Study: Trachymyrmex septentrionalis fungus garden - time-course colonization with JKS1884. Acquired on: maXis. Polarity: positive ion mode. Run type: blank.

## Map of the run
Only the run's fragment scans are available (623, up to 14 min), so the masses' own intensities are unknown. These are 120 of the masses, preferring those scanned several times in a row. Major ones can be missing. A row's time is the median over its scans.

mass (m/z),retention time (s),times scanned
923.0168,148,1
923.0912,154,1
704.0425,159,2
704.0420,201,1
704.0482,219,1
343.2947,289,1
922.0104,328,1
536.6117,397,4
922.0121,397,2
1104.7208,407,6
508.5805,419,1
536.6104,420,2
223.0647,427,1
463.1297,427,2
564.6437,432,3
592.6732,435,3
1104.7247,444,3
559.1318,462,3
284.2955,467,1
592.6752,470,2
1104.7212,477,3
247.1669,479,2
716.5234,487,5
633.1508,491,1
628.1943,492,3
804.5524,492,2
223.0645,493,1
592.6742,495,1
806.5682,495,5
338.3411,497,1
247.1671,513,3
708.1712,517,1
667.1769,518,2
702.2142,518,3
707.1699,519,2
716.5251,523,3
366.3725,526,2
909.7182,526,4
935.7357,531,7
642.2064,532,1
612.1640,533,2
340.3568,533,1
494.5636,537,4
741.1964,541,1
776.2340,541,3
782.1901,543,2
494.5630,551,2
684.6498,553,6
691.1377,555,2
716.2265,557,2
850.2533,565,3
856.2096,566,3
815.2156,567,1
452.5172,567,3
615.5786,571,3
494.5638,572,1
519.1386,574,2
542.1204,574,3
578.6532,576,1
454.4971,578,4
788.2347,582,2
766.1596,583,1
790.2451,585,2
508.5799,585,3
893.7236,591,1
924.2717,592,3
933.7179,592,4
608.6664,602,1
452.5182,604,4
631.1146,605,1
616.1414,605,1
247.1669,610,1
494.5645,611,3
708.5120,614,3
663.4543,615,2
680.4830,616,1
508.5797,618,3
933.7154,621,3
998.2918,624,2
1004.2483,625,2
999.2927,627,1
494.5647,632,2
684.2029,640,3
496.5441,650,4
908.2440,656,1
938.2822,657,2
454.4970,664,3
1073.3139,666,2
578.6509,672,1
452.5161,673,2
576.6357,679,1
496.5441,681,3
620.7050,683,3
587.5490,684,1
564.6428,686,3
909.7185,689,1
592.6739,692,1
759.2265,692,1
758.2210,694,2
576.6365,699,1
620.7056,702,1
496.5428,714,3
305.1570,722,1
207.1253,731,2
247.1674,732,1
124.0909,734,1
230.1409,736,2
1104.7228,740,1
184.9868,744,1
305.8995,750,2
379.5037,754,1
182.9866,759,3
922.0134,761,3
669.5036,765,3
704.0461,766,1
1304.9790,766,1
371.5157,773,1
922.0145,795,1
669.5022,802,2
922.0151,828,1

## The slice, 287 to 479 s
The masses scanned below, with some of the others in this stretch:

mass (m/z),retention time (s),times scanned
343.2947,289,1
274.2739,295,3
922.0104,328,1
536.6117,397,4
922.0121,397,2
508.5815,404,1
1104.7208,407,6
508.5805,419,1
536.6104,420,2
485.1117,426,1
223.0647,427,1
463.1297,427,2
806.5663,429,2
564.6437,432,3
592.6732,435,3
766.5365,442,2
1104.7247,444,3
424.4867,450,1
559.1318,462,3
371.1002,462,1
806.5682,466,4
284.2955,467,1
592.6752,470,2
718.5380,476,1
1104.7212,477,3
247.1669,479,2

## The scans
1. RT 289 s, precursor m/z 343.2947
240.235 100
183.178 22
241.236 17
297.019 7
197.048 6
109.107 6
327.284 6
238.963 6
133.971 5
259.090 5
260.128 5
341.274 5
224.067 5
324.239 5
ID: The ion is C19H39N2O3+. This scan alone may not settle the call. Estimated probability 0.98.
Peak assignments: 240.235 C15H30NO+

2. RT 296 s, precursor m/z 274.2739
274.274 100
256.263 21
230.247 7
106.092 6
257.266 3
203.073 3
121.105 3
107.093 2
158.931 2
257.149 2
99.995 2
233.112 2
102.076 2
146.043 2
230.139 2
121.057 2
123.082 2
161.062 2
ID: Tentative composition C16H36NO2+.

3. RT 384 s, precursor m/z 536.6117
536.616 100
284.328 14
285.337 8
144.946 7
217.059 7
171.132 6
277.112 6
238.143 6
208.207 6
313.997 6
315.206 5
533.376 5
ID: Tentative composition C37H78N+.

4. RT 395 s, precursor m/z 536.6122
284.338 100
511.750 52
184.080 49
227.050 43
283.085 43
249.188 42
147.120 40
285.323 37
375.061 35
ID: Tentative composition C37H78N+.

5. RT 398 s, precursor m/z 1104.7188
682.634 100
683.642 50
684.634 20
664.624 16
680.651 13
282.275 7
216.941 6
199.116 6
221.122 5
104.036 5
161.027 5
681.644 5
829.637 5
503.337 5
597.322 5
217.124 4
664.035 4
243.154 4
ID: [M+H]+ of C54H106NO19P; a weak lead is MIPC-D (C24), CCCCCCCCCCCCCCCCCCCCCC(O)C(O)C(=O)NC(COP(=O)(O)OC1C(O)C(O)C(O)C(O)C1OC1OC(CO)C(O)C(O)C1O)C(O)C(O)CCCCCCCCCCCCCC or something close to it. Estimated probability 0.52.
Structure candidates for C54H106NO19P [M+H]+, most likely first: MIPC-D (C24), CCCCCCCCCCCCCCCCCCCCCC(O)C(O)C(=O)NC(COP(=O)(O)OC1C(O)C(O)C(O)C(O)C1OC1OC(CO)C(O)C(O)C1O)C(O)C(O)CCCCCCCCCCCCCC (10%); none of these (90%)
Peak assignments: 104.036 C3H6NO3+; 217.124 C14H17O2+; 664.624 C42H82NO4+; 681.644 C43H85O5+; 829.637 C47H90O9P+

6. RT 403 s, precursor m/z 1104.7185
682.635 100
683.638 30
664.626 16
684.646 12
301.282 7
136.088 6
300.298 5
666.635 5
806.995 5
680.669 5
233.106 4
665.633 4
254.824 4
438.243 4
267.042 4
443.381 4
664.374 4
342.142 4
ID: [M+H]+ of C54H106NO19P; a weak lead is MIPC-D (C24), CCCCCCCCCCCCCCCCCCCCCC(O)C(O)C(=O)NC(COP(=O)(O)OC1C(O)C(O)C(O)C(O)C1OC1OC(CO)C(O)C(O)C1O)C(O)C(O)CCCCCCCCCCCCCC or something close to it. Estimated probability 0.51.
Structure candidates for C54H106NO19P [M+H]+, most likely first: MIPC-D (C24), CCCCCCCCCCCCCCCCCCCCCC(O)C(O)C(=O)NC(COP(=O)(O)OC1C(O)C(O)C(O)C(O)C1OC1OC(CO)C(O)C(O)C1O)C(O)C(O)CCCCCCCCCCCCCC (10%); none of these (90%)
Peak assignments: 267.042 C12H12O5P+; 664.626 C42H82NO4+; 682.635 C42H84NO5+; 684.646 C42H87NO3P+

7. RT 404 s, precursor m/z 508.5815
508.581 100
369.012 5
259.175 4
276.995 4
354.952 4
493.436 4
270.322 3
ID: Tentative composition C35H74N+. This scan alone may not settle the call.

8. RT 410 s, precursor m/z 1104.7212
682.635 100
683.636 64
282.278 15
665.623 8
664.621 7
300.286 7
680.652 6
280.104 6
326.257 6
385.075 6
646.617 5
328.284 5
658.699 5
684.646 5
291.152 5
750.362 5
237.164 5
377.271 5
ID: [M+H]+ of C54H106NO19P; a weak lead is MIPC-D (C24), CCCCCCCCCCCCCCCCCCCCCC(O)C(O)C(=O)NC(COP(=O)(O)OC1C(O)C(O)C(O)C(O)C1OC1OC(CO)C(O)C(O)C1O)C(O)C(O)CCCCCCCCCCCCCC or something close to it. Estimated probability 0.52.
Structure candidates for C54H106NO19P [M+H]+, most likely first: MIPC-D (C24), CCCCCCCCCCCCCCCCCCCCCC(O)C(O)C(=O)NC(COP(=O)(O)OC1C(O)C(O)C(O)C(O)C1OC1OC(CO)C(O)C(O)C1O)C(O)C(O)CCCCCCCCCCCCCC (10%); none of these (90%)
Peak assignments: 237.164 C18H21+; 280.104 C10H18NO8+; 377.271 C23H37O4+; 646.617 C42H80NO3+; 682.635 C42H84NO5+; 684.646 C42H87NO3P+

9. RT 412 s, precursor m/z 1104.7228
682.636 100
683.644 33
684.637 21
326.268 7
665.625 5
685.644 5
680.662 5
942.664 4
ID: [M+H]+ of C54H106NO19P; a weak lead is MIPC-D (C24), CCCCCCCCCCCCCCCCCCCCCC(O)C(O)C(=O)NC(COP(=O)(O)OC1C(O)C(O)C(O)C(O)C1OC1OC(CO)C(O)C(O)C1O)C(O)C(O)CCCCCCCCCCCCCC or something close to it. Estimated probability 0.52.
Structure candidates for C54H106NO19P [M+H]+, most likely first: MIPC-D (C24), CCCCCCCCCCCCCCCCCCCCCC(O)C(O)C(=O)NC(COP(=O)(O)OC1C(O)C(O)C(O)C(O)C1OC1OC(CO)C(O)C(O)C1O)C(O)C(O)CCCCCCCCCCCCCC (10%); none of these (90%)
Peak assignments: 682.636 C42H84NO5+; 942.664 C48H97NO14P+

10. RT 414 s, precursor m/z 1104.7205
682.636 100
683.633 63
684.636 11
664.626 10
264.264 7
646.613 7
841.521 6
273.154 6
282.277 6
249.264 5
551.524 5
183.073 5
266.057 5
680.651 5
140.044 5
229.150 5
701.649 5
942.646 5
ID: [M+H]+ of C54H106NO19P; a weak lead is MIPC-D (C24), CCCCCCCCCCCCCCCCCCCCCC(O)C(O)C(=O)NC(COP(=O)(O)OC1C(O)C(O)C(O)C(O)C1OC1OC(CO)C(O)C(O)C1O)C(O)C(O)CCCCCCCCCCCCCC or something close to it. This scan alone may not settle the call. Estimated probability 0.51.
Structure candidates for C54H106NO19P [M+H]+, most likely first: MIPC-D (C24), CCCCCCCCCCCCCCCCCCCCCC(O)C(O)C(=O)NC(COP(=O)(O)OC1C(O)C(O)C(O)C(O)C1OC1OC(CO)C(O)C(O)C1O)C(O)C(O)CCCCCCCCCCCCCC (17%); none of these (83%)
Peak assignments: 266.057 C12H13NO4P+; 646.613 C42H80NO3+; 664.626 C42H82NO4+; 682.636 C42H84NO5+; 701.649 C46H85O4+

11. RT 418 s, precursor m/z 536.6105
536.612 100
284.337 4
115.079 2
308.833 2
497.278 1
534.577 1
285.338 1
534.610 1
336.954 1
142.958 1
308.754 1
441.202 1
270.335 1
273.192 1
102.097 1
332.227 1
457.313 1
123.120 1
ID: Tentative composition C37H78N+. This scan alone may not settle the call.

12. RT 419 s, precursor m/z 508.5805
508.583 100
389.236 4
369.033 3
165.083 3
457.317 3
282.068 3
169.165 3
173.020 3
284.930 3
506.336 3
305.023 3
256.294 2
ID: The ion is C35H74N+. This scan alone may not settle the call.

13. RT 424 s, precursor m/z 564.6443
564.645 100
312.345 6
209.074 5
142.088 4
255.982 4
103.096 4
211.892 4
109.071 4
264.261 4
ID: Tentative composition C39H82N+. This scan alone may not settle the call.

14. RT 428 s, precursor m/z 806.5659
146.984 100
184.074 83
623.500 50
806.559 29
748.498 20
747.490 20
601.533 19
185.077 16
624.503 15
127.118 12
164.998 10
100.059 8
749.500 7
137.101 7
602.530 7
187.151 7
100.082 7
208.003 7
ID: Ion C46H81NO8P+, likely [M+H]+ of C46H80NO8P; structure open. Estimated probability 0.75. Likely class: Glycerophospholipids.
Peak assignments: 146.984 C4H4O4P+; 184.074 C5H15NO4P+; 601.533 C36H74O4P+; 748.498 C42H71NO8P+ loss of C4H10

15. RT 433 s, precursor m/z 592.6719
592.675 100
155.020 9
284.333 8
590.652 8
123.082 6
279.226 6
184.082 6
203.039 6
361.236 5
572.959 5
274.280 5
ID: Tentative composition C41H86N+. This scan alone may not settle the call.

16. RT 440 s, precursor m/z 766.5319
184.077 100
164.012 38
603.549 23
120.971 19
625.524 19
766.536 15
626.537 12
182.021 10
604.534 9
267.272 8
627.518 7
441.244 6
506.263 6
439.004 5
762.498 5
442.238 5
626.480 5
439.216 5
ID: Tentative composition C41H78NNaO8P+. Estimated probability 0.55. Likely class: Glycerophospholipids.
Peak assignments: 184.077 C12H10NO+; 441.244 C23H38O6P+; 603.549 C36H76O4P+; 766.536 C41H78NNaO8P+ (precursor)

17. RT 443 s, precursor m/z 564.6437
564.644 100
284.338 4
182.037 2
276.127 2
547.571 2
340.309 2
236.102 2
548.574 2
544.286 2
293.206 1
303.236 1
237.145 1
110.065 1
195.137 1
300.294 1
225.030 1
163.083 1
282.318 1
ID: Tentative composition C39H82N+. This scan alone may not settle the call.

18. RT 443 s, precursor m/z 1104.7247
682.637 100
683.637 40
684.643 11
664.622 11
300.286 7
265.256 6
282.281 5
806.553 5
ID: [M+H]+ of C54H106NO19P; a weak lead is MIPC-D (C24), CCCCCCCCCCCCCCCCCCCCCC(O)C(O)C(=O)NC(COP(=O)(O)OC1C(O)C(O)C(O)C(O)C1OC1OC(CO)C(O)C(O)C1O)C(O)C(O)CCCCCCCCCCCCCC or something close to it. Estimated probability 0.52.
Structure candidates for C54H106NO19P [M+H]+, most likely first: MIPC-D (C24), CCCCCCCCCCCCCCCCCCCCCC(O)C(O)C(=O)NC(COP(=O)(O)OC1C(O)C(O)C(O)C(O)C1OC1OC(CO)C(O)C(O)C1O)C(O)C(O)CCCCCCCCCCCCCC (11%); none of these (89%)
Peak assignments: 265.256 C18H33O+; 282.281 C18H36NO+; 682.637 C42H84NO5+

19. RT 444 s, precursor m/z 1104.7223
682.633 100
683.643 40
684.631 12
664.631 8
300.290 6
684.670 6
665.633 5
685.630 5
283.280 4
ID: [M+H]+ of C54H106NO19P; a weak lead is MIPC-D (C24), CCCCCCCCCCCCCCCCCCCCCC(O)C(O)C(=O)NC(COP(=O)(O)OC1C(O)C(O)C(O)C(O)C1OC1OC(CO)C(O)C(O)C1O)C(O)C(O)CCCCCCCCCCCCCC or something close to it. Estimated probability 0.51.
Structure candidates for C54H106NO19P [M+H]+, most likely first: MIPC-D (C24), CCCCCCCCCCCCCCCCCCCCCC(O)C(O)C(=O)NC(COP(=O)(O)OC1C(O)C(O)C(O)C(O)C1OC1OC(CO)C(O)C(O)C1O)C(O)C(O)CCCCCCCCCCCCCC (10%); none of these (90%)
Peak assignments: 300.290 C18H38NO2+; 682.633 C42H85NO3P+; 684.670 C46H86NO2+; 685.630 C42H86O4P+

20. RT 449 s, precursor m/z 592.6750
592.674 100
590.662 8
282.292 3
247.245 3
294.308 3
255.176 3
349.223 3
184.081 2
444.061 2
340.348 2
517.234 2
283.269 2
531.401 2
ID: Tentative composition C41H86N+.

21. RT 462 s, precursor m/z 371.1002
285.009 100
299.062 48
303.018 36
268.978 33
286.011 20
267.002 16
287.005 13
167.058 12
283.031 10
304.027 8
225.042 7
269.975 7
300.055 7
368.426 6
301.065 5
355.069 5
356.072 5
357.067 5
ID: Likely siloxane background ion. Estimated probability 0.95.

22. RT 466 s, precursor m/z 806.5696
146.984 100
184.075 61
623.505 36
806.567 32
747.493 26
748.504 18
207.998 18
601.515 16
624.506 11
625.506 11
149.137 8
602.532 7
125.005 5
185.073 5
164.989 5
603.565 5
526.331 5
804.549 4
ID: Tentatively the lipid PC 38:6 (C46H80NO8P, [M+H]+). Estimated probability 0.58.
Peak assignments: 146.984 C4H4O4P+; 184.075 C5H15NO4P+; 526.331 C28H49NO6P+; 748.504 C43H73O8P+•; 806.567 C46H81NO8P+ (precursor)

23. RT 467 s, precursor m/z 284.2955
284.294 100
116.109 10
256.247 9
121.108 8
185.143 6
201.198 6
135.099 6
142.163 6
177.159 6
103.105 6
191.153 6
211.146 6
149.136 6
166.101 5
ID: Tentative composition C18H38NO+. This scan alone may not settle the call.

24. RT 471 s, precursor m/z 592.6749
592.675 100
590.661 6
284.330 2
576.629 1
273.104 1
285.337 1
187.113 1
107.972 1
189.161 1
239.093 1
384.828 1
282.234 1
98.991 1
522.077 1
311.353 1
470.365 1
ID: Tentative composition C41H86N+.

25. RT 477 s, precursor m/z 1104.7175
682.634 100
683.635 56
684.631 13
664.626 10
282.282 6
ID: [M+H]+ of C54H106NO19P; a weak lead is MIPC-D (C24), CCCCCCCCCCCCCCCCCCCCCC(O)C(O)C(=O)NC(COP(=O)(O)OC1C(O)C(O)C(O)C(O)C1OC1OC(CO)C(O)C(O)C1O)C(O)C(O)CCCCCCCCCCCCCC or something close to it. Estimated probability 0.52.
Structure candidates for C54H106NO19P [M+H]+, most likely first: MIPC-D (C24), CCCCCCCCCCCCCCCCCCCCCC(O)C(O)C(=O)NC(COP(=O)(O)OC1C(O)C(O)C(O)C(O)C1OC1OC(CO)C(O)C(O)C1O)C(O)C(O)CCCCCCCCCCCCCC (10%); none of these (90%)
Peak assignments: 282.282 C18H36NO+; 664.626 C42H82NO4+

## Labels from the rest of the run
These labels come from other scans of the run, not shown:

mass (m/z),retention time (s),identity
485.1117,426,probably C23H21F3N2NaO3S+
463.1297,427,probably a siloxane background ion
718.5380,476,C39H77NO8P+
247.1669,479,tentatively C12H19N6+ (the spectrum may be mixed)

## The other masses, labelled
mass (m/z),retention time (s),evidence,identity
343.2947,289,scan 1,probably C19H39N2O3+
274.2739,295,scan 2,tentatively C16H36NO2+
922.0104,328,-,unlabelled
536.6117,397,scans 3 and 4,tentatively C37H78N+
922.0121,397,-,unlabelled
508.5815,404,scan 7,tentatively C35H74N+
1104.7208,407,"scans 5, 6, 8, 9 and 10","tentatively MIPC-D (C24) or an isomer, C54H106NO19P [M+H]+"
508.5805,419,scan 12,probably C35H74N+
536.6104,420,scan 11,tentatively C37H78N+
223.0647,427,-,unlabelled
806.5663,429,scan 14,probably C46H80NO8P [M+H]+
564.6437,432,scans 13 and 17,tentatively C39H82N+
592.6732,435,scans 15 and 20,tentatively C41H86N+
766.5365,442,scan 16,tentatively C41H78NNaO8P+
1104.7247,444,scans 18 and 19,"tentatively MIPC-D (C24) or an isomer, C54H106NO19P [M+H]+"
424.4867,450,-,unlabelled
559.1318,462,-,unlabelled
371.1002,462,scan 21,probably a siloxane background ion
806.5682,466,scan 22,"tentatively PC 38:6, C46H80NO8P [M+H]+"
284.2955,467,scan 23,tentatively C18H38NO+
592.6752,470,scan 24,tentatively C41H86N+
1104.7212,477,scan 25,"tentatively MIPC-D (C24) or an isomer, C54H106NO19P [M+H]+"